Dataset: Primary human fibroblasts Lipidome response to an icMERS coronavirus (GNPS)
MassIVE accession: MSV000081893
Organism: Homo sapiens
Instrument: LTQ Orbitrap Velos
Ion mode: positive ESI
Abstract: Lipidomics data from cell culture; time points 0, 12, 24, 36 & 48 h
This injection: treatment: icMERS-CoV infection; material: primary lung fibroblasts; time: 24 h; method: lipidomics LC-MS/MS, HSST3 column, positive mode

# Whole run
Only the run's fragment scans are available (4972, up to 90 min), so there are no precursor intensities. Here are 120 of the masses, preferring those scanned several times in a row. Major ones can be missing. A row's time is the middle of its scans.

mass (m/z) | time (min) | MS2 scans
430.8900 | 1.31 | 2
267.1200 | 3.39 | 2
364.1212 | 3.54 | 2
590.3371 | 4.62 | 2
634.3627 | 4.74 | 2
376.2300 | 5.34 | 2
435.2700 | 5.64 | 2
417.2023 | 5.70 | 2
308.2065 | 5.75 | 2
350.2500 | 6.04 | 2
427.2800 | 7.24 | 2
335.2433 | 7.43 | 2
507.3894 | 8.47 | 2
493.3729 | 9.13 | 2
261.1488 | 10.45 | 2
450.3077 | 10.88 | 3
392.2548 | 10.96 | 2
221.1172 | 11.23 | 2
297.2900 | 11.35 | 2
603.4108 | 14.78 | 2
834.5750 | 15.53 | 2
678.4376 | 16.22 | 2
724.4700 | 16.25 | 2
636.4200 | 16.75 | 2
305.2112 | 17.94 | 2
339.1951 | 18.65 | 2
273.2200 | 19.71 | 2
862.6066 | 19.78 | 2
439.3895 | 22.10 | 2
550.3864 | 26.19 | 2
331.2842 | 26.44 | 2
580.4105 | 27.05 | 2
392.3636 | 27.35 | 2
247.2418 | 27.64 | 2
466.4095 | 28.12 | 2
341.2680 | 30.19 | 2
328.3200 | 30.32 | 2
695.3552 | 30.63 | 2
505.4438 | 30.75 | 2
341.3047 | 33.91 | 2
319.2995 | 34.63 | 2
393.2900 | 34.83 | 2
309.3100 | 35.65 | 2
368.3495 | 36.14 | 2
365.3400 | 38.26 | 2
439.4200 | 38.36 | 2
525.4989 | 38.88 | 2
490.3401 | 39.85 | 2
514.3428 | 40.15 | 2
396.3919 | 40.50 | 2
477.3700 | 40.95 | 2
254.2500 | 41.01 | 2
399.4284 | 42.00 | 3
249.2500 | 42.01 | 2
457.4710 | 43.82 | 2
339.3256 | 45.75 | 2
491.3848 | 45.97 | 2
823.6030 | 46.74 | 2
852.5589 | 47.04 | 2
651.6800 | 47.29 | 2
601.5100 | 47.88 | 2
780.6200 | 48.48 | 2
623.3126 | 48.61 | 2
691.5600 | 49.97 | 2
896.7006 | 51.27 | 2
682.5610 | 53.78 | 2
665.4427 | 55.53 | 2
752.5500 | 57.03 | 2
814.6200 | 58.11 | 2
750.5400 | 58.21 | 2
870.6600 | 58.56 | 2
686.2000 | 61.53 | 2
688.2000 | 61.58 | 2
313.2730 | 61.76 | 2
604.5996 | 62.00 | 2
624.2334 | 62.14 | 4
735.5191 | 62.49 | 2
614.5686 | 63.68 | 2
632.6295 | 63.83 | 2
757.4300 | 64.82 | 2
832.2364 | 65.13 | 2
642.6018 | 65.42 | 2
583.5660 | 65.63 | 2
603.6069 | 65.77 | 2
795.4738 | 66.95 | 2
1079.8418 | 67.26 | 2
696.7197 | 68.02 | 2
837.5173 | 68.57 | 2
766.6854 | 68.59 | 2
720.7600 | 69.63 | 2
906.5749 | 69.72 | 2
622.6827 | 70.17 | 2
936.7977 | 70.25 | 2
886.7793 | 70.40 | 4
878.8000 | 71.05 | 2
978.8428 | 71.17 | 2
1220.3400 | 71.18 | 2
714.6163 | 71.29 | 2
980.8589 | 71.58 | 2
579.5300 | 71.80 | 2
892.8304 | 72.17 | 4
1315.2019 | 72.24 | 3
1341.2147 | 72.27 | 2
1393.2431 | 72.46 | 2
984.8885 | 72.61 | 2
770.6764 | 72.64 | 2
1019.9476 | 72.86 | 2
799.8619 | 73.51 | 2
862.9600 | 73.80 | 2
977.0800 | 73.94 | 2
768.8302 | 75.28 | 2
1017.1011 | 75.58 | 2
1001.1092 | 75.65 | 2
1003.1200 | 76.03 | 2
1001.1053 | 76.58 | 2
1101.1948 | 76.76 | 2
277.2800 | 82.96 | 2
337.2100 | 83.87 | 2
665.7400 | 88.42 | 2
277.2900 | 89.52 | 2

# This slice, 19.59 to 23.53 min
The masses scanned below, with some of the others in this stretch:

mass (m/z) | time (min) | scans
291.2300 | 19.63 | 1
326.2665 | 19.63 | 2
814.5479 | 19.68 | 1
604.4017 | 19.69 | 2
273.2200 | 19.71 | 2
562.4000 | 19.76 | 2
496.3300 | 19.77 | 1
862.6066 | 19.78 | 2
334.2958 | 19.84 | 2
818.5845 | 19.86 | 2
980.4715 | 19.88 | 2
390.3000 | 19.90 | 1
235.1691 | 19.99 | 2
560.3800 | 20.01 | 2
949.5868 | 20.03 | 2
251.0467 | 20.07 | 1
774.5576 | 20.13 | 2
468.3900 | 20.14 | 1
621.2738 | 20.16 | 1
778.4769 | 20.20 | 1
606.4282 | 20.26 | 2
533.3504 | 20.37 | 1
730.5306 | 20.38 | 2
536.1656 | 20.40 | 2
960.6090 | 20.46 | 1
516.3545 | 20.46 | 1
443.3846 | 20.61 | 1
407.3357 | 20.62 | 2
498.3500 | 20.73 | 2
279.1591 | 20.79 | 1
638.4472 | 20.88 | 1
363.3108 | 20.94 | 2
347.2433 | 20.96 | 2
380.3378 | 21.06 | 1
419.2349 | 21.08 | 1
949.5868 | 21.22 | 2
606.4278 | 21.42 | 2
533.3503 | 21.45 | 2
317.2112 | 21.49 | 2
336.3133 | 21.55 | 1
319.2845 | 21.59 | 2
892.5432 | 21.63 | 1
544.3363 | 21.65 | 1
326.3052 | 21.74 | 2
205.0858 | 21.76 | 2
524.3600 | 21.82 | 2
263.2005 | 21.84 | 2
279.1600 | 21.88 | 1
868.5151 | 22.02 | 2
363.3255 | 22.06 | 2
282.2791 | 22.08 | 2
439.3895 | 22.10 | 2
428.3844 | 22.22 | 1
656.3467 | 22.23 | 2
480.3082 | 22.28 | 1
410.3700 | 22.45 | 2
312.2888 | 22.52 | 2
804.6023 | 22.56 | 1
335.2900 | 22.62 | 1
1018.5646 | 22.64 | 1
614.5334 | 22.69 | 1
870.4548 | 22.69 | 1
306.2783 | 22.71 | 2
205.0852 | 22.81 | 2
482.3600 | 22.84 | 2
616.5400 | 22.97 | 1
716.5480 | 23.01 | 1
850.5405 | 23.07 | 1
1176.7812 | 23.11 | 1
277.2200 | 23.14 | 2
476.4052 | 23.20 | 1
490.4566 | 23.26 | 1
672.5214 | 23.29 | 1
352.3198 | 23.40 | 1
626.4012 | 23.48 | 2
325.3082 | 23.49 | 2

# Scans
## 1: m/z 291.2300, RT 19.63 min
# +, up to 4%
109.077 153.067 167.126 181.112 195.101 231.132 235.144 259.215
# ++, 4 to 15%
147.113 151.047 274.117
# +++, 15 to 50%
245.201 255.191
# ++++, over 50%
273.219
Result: Best ion formula, uncertain: C19H31O2+.
Peaks:
273.219 = C19H29O+ (loss of H2O)
Chance of each structure for C19H30O2 [M+H]+:
Dihydrotestosterone, CC12CCC3C(CCC4CC(=O)CCC43C)C1CCC2O: 13%
CC12CCCC1C1CC(O)C3=CC(O)CCC3(C)C1CC2: 3%
something else: 84%

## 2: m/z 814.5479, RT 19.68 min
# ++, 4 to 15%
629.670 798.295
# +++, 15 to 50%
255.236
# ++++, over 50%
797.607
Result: Best ion formula, uncertain: C38H81NNaO15+. This ion alone may not settle the call. Much of the strong signal is not assigned to this ion.

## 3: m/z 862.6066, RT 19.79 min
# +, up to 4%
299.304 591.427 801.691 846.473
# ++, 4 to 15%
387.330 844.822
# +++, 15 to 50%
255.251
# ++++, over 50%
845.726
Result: Best ion formula, uncertain: C42H88NO16+. This scan alone may not settle the call. Much of the strong signal is not assigned to this ion.

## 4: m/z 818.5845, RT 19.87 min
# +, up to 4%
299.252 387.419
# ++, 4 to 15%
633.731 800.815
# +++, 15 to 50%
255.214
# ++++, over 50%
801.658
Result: Ion formula C40H84NO15+; adduct and structure open. This scan alone may not settle the call. Much of the strong signal is not assigned to this ion.

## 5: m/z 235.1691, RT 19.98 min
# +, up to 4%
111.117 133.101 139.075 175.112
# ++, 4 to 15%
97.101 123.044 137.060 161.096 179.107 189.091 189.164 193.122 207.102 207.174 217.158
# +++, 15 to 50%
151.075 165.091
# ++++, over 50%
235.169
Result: Ion C15H23O2+, likely [M+H]+ of C15H22O2; structure open.
Peaks:
235.169 = C15H23O2+ precursor
217.158 = C15H21O+ (loss of H2O)
207.174 = C14H23O+ (loss of CO)
193.122 = C12H17O2+ (loss of C3H6)
189.164 = C14H21+ (loss of CH2O2)
179.107 = C11H15O2+ (loss of C4H8)
175.112 = C12H15O+ (loss of C3H8O)
165.091 = C10H13O2+ (loss of C5H10)
161.096 = C11H13O+ (loss of C4H10O)
151.075 = C9H11O2+ (loss of C6H12)
139.075 = C8H11O2+ (loss of C7H12)
137.060 = C8H9O2+ (loss of C7H14)
133.101 = C10H13+ (loss of C5H10O2)
123.044 = C7H7O2+ (loss of C8H16)
111.117 = C8H15+ (loss of C7H8O2)
97.101 = C7H13+ (loss of C8H10O2)

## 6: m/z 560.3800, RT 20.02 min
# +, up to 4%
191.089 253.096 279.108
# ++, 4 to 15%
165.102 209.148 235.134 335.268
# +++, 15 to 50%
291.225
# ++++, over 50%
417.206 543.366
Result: Best ion formula, uncertain: C29H54NO9+. This scan alone may not settle the call. Much of the strong signal is not assigned to this ion.

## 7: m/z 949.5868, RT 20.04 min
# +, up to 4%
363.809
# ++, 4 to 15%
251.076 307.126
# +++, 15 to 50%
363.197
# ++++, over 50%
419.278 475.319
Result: Best ion formula, uncertain: C56H87O8P2+. This scan alone may not settle the call.
Peaks:
419.278 = C25H39O5+
Chance of each structure for C28H43O4P [2M+H]+:
bis(2,4-ditert-butylphenyl) hydrogen phosphate, CC(C)(C)c1ccc(OP(=O)(O)Oc2ccc(C(C)(C)C)cc2C(C)(C)C)c(C(C)(C)C)c1: 29%
bis(2,6-ditert-butylphenyl) hydrogen phosphate, CC(C)(C)c1cccc(C(C)(C)C)c1OP(=O)(O)Oc1c(C(C)(C)C)cccc1C(C)(C)C: 3%
something else: 68%

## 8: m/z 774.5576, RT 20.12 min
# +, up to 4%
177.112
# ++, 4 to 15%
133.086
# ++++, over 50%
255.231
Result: [M+NH4]+ of C38H76O14; a weak lead is CCCCCCCCCCCCCC(=O)OCCOCCOCCOCCOCCOCCOCCOCCOCCOCCOCCOCCO or something close to it.
Peaks:
255.231 = C16H31O2+
133.086 = C6H13O3+
Chance of each structure for C38H76O14 [M+NH4]+:
CCCCCCCCCCCCCC(=O)OCCOCCOCCOCCOCCOCCOCCOCCOCCOCCOCCOCCO: 33%
something else: 67%

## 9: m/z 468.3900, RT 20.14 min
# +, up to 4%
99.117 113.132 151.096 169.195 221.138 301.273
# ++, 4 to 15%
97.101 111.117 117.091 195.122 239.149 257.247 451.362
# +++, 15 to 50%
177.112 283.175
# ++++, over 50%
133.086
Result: [M+NH4]+ of C24H50O7; a weak lead is Hexaethylene glycol monododecyl ether, CCCCCCCCCCCCOCCOCCOCCOCCOCCOCCO or something close to it. Class: Organooxygen compounds.
Peaks:
451.362 = C24H51O7+ (loss of NH3)
283.175 = C12H27O7+ (loss of C12H27N)
257.247 = C16H33O2+
239.149 = C10H23O6+
195.122 = C8H19O5+
117.091 = C6H13O2+
111.117 = C8H15+
97.101 = C7H13+
Chance of each structure for C24H50O7 [M+NH4]+:
Hexaethylene glycol monododecyl ether, CCCCCCCCCCCCOCCOCCOCCOCCOCCOCCO: 34%
something else: 66%

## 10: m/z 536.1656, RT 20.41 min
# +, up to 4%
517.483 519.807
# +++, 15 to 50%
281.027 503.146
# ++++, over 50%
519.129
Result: Reads as siloxane background ion. This scan alone may not settle the call.

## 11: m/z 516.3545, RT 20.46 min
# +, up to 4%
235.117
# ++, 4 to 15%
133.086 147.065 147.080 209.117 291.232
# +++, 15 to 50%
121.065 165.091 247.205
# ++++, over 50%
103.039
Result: Ion C27H50NO8+, likely [M+NH4]+ of C27H46O8; structure open. This scan alone may not settle the call.
Peaks:
291.232 = C19H31O2+
247.205 = C17H27O+
209.117 = C12H17O3+
165.091 = C10H13O2+
147.080 = C10H11O+
147.065 = C6H11O4+
121.065 = C8H9O+
103.039 = C4H7O3+
Chance of each structure for C27H46O8 [M+NH4]+:
CCCCCCCCCc1ccc(OCCOCCOCCOCCOCCOCC(=O)O)cc1: 26%
CCCCCCC(C)(C)c1ccc(OCCOCCOCCOCCOCCOCC(=O)O)cc1 (in silico): 5%
CCC(C)CCC(CC)c1ccc(OCCOCCOCCOCCOCCOCC(=O)O)cc1: 3%
something else: 66%

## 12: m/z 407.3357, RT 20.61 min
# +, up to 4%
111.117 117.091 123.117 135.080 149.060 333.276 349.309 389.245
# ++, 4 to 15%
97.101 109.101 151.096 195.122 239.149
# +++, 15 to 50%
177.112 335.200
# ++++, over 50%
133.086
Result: Ion C22H47O6+, likely [M+H]+ of C22H46O6; structure open. Class: Organooxygen compounds. This scan alone may not settle the call.
Peaks:
239.149 = C10H23O6+ (loss of C12H24)
195.122 = C8H19O5+
151.096 = C6H15O4+
109.101 = C8H13+
97.101 = C7H13+

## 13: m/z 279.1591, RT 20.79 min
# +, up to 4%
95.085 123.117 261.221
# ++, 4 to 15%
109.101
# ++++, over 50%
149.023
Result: C16H22O4, [M+H]+: Dibutyl phthalate or an isomer (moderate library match). CCCCOC(=O)c1ccccc1C(=O)OCCCC. Compound class: Benzene and substituted derivatives.
Peaks:
149.023 = C8H5O3+ (loss of C8H18O)
123.117 = C9H15+ (loss of C7H8O4)
109.101 = C8H13+ (loss of C8H10O4)
95.085 = C7H11+ (loss of C9H12O4)

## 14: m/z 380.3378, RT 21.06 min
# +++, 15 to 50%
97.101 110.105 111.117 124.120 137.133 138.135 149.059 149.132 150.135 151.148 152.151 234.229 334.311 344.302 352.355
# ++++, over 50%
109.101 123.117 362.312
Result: By mass alone: 137.133 C10H17+, 111.117 C8H15+, 97.101 C7H13+.

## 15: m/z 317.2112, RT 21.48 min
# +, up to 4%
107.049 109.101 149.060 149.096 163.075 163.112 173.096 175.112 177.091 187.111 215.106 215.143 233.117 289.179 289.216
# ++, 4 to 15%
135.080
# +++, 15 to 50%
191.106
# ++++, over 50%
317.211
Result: Ion formula C20H29O3+; adduct and structure open.
Peaks:
317.211 = C20H29O3+ precursor
289.216 = C19H29O2+ (loss of CO)
289.179 = C18H25O3+ (loss of C2H4)
233.117 = C14H17O3+ (loss of C6H12)
215.143 = C15H19O+ (loss of C5H10O2)
215.106 = C14H15O2+ (loss of C6H14O)
191.106 = C12H15O2+ (loss of C8H14O)
187.111 = C13H15O+ (loss of C7H14O2)
177.091 = C11H13O2+ (loss of C9H16O)
175.112 = C12H15O+ (loss of C8H14O2)
173.096 = C12H13O+ (loss of C8H16O2)
163.112 = C11H15O+ (loss of C9H14O2)
163.075 = C10H11O2+ (loss of C10H18O)
149.096 = C10H13O+ (loss of C10H16O2)
149.060 = C9H9O2+ (loss of C11H20O)
135.080 = C9H11O+ (loss of C11H18O2)
109.101 = C8H13+
107.049 = C7H7O+

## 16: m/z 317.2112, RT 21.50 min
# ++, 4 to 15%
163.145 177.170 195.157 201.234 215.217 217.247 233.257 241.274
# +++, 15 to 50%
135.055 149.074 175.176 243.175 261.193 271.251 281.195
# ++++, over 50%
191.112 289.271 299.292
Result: Ion formula C20H29O3+; adduct and structure open. This scan alone may not settle the call.

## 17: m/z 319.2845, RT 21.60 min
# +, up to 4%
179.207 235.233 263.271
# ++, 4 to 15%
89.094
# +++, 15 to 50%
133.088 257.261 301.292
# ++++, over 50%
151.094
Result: Ion formula C18H39O4+; adduct and structure open. This scan alone may not settle the call. Much of the strong signal is not assigned to this ion.

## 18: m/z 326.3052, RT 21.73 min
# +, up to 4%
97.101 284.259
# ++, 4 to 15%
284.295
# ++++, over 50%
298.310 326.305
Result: Ion formula C20H40NO2+; adduct and structure open.
Peaks:
326.305 = C20H40NO2+ precursor
298.310 = C19H40NO+ (loss of CO)
284.295 = C18H38NO+ (loss of C2H2O)

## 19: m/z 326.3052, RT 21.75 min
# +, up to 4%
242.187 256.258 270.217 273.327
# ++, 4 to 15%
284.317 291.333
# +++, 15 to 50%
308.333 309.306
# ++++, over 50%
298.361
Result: Ion formula C20H40NO2+; adduct and structure open. Much of the strong signal is not assigned to this ion.

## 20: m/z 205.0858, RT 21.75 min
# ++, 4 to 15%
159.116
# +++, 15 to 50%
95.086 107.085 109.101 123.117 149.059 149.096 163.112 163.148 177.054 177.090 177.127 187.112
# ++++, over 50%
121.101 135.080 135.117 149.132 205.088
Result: Ion formula C12H13O3+; adduct and structure open.

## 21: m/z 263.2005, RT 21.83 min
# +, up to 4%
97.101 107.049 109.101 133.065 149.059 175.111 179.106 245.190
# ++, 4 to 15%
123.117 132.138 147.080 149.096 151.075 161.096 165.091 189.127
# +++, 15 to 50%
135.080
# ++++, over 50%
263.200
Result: Ion C17H27O2+, likely [M+H]+ of C17H26O2; structure open.
Peaks:
263.200 = C17H27O2+ precursor
245.190 = C17H25O+ (loss of H2O)
189.127 = C13H17O+ (loss of C4H10O)
179.106 = C11H15O2+ (loss of C6H12)
175.111 = C12H15O+ (loss of C5H12O)
165.091 = C10H13O2+ (loss of C7H14)
161.096 = C11H13O+ (loss of C6H14O)
151.075 = C9H11O2+ (loss of C8H16)
149.096 = C10H13O+ (loss of C7H14O)
149.059 = C9H9O2+ (loss of C8H18)
147.080 = C10H11O+ (loss of C7H16O)
135.080 = C9H11O+ (loss of C8H16O)
133.065 = C9H9O+ (loss of C8H18O)
123.117 = C9H15+ (loss of C8H12O2)
109.101 = C8H13+ (loss of C9H14O2)
107.049 = C7H7O+ (loss of C10H20O)
97.101 = C7H13+ (loss of C10H14O2)

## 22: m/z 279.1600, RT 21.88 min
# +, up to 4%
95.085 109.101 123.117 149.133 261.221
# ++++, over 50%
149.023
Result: C16H22O4, seen as [M+H]+. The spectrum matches Dibutyl phthalate, CCCCOC(=O)c1ccccc1C(=O)OCCCC (MSI level 2). No standard was run, so an isomer is possible. Class: Benzenoids / Benzene and substituted derivatives.
Peaks:
149.023 = C8H5O3+ (loss of C8H18O)
123.117 = C9H15+ (loss of C7H8O4)
109.101 = C8H13+ (loss of C8H10O4)
95.085 = C7H11+ (loss of C9H12O4)

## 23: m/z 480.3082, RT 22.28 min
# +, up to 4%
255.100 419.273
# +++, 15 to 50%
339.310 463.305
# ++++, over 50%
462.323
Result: Ion formula C23H47NO7P+; adduct and structure open. This scan alone may not settle the call. Much of the strong signal is not assigned to this ion.

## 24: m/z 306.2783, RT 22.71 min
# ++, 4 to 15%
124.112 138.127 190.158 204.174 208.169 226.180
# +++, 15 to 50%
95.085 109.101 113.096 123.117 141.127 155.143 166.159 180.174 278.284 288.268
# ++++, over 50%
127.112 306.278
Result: Ion formula C20H36NO+; adduct and structure open.
Peaks:
306.278 = C20H36NO+ precursor
288.268 = C20H34N+ (loss of H2O)
278.284 = C19H36N+ (loss of CO)
208.169 = C13H22NO+ (loss of C7H14)
204.174 = C14H22N+ (loss of C6H14O)
190.158 = C13H20N+ (loss of C7H16O)
180.174 = C12H22N+ (loss of C8H14O)
166.159 = C11H20N+ (loss of C9H16O)
155.143 = C10H19O+ (loss of C10H17N)
141.127 = C9H17O+ (loss of C11H19N)
138.127 = C9H16N+ (loss of C11H20O)
127.112 = C8H15O+ (loss of C12H21N)
124.112 = C8H14N+ (loss of C12H22O)
123.117 = C9H15+ (loss of C11H21NO)
113.096 = C7H13O+ (loss of C13H23N)
109.101 = C8H13+ (loss of C12H23NO)
95.085 = C7H11+

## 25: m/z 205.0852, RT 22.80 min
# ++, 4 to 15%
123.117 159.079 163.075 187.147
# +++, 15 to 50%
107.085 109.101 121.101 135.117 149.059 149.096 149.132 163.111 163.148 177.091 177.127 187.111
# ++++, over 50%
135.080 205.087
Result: Ion formula C12H13O3+; adduct and structure open.
Peaks:
205.087 = C12H13O3+ precursor
177.091 = C11H13O2+ (loss of CO)
163.075 = C10H11O2+ (loss of C2H2O)
159.079 = C11H11O+ (loss of CH2O2)
149.096 = C10H13O+ (loss of C2O2)
149.059 = C9H9O2+ (loss of C3H4O)
135.080 = C9H11O+ (loss of C3H2O2)
121.101 = C9H13+ (loss of C3O3)
107.085 = C8H11+ (loss of C4H2O3)

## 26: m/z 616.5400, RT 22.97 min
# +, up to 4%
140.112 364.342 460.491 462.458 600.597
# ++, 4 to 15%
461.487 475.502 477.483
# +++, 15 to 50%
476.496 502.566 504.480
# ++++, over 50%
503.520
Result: Reads as inorganic or metal-containing ion. This scan alone may not settle the call.

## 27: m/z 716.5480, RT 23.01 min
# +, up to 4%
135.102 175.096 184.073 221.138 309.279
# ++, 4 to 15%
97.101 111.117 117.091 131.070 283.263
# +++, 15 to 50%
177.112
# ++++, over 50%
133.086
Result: [M+NH4]+ of C36H74O12; a weak lead is CCCCCCCCCCCCCCOCCOCCOCCOCCOCCOCCOCCOCCOCCOCCOCCO or something close to it. Class: Organooxygen compounds.
Peaks:
283.263 = C18H35O2+
177.112 = C8H17O4+
133.086 = C6H13O3+
131.070 = C6H11O3+
117.091 = C6H13O2+
111.117 = C8H15+
97.101 = C7H13+
Chance of each structure for C36H74O12 [M+NH4]+:
CCCCCCCCCCCCCCOCCOCCOCCOCCOCCOCCOCCOCCOCCOCCOCCO: 32%
something else: 68%

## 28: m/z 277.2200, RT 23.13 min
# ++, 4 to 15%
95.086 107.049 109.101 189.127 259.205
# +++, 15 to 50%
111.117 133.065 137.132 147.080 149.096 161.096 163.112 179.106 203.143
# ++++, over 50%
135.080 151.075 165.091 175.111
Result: No annotation.

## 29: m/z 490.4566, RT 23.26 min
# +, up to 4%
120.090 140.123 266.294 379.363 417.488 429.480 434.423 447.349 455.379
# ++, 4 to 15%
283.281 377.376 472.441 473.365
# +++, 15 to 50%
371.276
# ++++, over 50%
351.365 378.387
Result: Ion formula C28H56N7+; adduct and structure open. This scan alone may not settle the call.

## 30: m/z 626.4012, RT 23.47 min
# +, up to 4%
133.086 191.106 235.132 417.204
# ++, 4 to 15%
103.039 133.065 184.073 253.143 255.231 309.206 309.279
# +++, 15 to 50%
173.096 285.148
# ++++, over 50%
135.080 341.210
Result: Ion C37H56NO7+, likely [M+NH4]+ of C37H52O7; structure open. Class: Benzene and substituted derivatives.
Peaks:
341.210 = C22H29O3+
309.279 = C20H37O2+
309.206 = C18H29O4+
285.148 = C18H21O3+
255.231 = C16H31O2+
253.143 = C14H21O4+
173.096 = C12H13O+
135.080 = C9H11O+
133.065 = C9H9O+
103.039 = C4H7O3+

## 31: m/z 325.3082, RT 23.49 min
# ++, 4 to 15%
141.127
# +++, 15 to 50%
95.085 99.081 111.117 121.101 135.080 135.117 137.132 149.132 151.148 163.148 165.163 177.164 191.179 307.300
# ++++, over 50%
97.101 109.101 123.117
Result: Ion C21H41O2+, likely [M+H]+ of C21H40O2; structure open.
Peaks:
307.300 = C21H39O+ (loss of H2O)
177.164 = C13H21+
165.163 = C12H21+ (loss of C9H20O2)
163.148 = C12H19+
151.148 = C11H19+ (loss of C10H22O2)
149.132 = C11H17+
141.127 = C9H17O+ (loss of C12H24O)
137.132 = C10H17+ (loss of C11H24O2)
135.117 = C10H15+
123.117 = C9H15+
121.101 = C9H13+
111.117 = C8H15+
109.101 = C8H13+
99.081 = C6H11O+
97.101 = C7H13+
95.085 = C7H11+

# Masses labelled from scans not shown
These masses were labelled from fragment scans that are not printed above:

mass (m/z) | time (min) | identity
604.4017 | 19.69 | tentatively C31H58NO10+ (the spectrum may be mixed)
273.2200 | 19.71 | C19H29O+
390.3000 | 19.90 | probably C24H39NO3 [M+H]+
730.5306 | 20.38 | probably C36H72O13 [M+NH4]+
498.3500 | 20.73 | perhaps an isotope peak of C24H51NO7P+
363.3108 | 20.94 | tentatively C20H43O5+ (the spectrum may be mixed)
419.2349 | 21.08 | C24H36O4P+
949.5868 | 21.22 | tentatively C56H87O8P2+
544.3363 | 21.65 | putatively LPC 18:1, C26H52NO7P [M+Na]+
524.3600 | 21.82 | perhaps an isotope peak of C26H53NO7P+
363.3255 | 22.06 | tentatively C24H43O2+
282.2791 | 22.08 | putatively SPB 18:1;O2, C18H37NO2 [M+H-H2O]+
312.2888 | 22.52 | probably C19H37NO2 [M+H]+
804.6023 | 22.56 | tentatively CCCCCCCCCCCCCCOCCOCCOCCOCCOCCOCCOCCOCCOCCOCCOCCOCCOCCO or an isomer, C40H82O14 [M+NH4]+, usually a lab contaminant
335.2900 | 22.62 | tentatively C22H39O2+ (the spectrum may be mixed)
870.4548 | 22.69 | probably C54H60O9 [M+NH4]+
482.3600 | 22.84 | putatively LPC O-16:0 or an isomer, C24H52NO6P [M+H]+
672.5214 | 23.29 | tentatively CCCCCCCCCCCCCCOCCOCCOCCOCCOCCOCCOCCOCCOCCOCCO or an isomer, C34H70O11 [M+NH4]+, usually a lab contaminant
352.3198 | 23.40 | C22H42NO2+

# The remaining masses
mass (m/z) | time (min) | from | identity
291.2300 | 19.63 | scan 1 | tentatively C19H31O2+
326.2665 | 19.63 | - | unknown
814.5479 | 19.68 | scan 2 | tentatively C38H81NNaO15+ (the spectrum may be mixed)
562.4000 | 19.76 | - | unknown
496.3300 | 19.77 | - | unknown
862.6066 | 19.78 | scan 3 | tentatively C42H88NO16+ (the spectrum may be mixed)
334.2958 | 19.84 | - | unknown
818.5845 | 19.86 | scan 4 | probably C40H84NO15+ (the spectrum may be mixed)
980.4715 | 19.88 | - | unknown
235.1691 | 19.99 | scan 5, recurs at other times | probably C15H22O2 [M+H]+ (perhaps background, or a peak's tail)
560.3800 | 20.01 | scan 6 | tentatively C29H54NO9+ (the spectrum may be mixed)
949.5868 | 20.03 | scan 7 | tentatively C56H87O8P2+
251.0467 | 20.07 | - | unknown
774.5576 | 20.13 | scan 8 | tentatively CCCCCCCCCCCCCC(=O)OCCOCCOCCOCCOCCOCCOCCOCCOCCOCCOCCOCCO or an isomer, C38H76O14 [M+NH4]+, usually a lab contaminant
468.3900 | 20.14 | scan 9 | tentatively Hexaethylene glycol monododecyl ether or an isomer, C24H50O7 [M+NH4]+, usually a lab contaminant
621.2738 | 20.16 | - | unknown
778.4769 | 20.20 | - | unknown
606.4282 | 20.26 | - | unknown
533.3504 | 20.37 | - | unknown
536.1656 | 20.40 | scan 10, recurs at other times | probably a siloxane background ion (perhaps background, or a peak's tail)
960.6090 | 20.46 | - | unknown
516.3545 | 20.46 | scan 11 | probably C27H46O8 [M+NH4]+
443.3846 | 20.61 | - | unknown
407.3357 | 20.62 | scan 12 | probably C22H46O6 [M+H]+
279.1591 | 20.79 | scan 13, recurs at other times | tentatively Dibutyl phthalate or an isomer, C16H22O4 [M+H]+, usually a lab contaminant (perhaps background, or a peak's tail)
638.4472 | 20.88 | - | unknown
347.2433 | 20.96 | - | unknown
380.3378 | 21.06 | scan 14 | unknown
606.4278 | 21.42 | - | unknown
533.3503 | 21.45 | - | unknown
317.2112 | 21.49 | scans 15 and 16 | C20H29O3+
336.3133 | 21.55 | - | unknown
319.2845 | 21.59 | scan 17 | probably C18H39O4+ (the spectrum may be mixed)
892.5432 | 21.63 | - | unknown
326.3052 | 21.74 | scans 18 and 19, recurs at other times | C20H40NO2+ (perhaps background, or a peak's tail)
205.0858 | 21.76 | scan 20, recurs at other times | probably C12H13O3+ (perhaps background, or a peak's tail)
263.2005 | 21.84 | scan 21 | probably C17H26O2 [M+H]+
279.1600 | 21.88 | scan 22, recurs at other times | putatively Dibutyl phthalate or an isomer, C16H22O4 [M+H]+, usually a lab contaminant (perhaps background, or a peak's tail)
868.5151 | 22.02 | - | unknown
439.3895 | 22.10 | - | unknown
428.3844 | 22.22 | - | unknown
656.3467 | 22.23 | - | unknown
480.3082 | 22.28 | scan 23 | probably C23H47NO7P+ (the spectrum may be mixed)
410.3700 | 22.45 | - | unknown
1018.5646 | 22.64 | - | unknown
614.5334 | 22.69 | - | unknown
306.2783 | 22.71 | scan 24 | C20H36NO+
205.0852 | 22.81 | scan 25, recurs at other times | C12H13O3+ (perhaps background, or a peak's tail)
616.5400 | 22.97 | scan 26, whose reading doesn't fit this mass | unknown
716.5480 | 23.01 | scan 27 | tentatively CCCCCCCCCCCCCCOCCOCCOCCOCCOCCOCCOCCOCCOCCOCCOCCO or an isomer, C36H74O12 [M+NH4]+, usually a lab contaminant
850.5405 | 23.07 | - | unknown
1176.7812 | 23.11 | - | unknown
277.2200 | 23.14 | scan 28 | unknown
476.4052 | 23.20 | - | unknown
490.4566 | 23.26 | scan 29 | probably C28H56N7+
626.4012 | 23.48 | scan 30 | probably C37H52O7 [M+NH4]+
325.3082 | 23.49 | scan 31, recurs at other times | probably C21H40O2 [M+H]+ (perhaps background, or a peak's tail)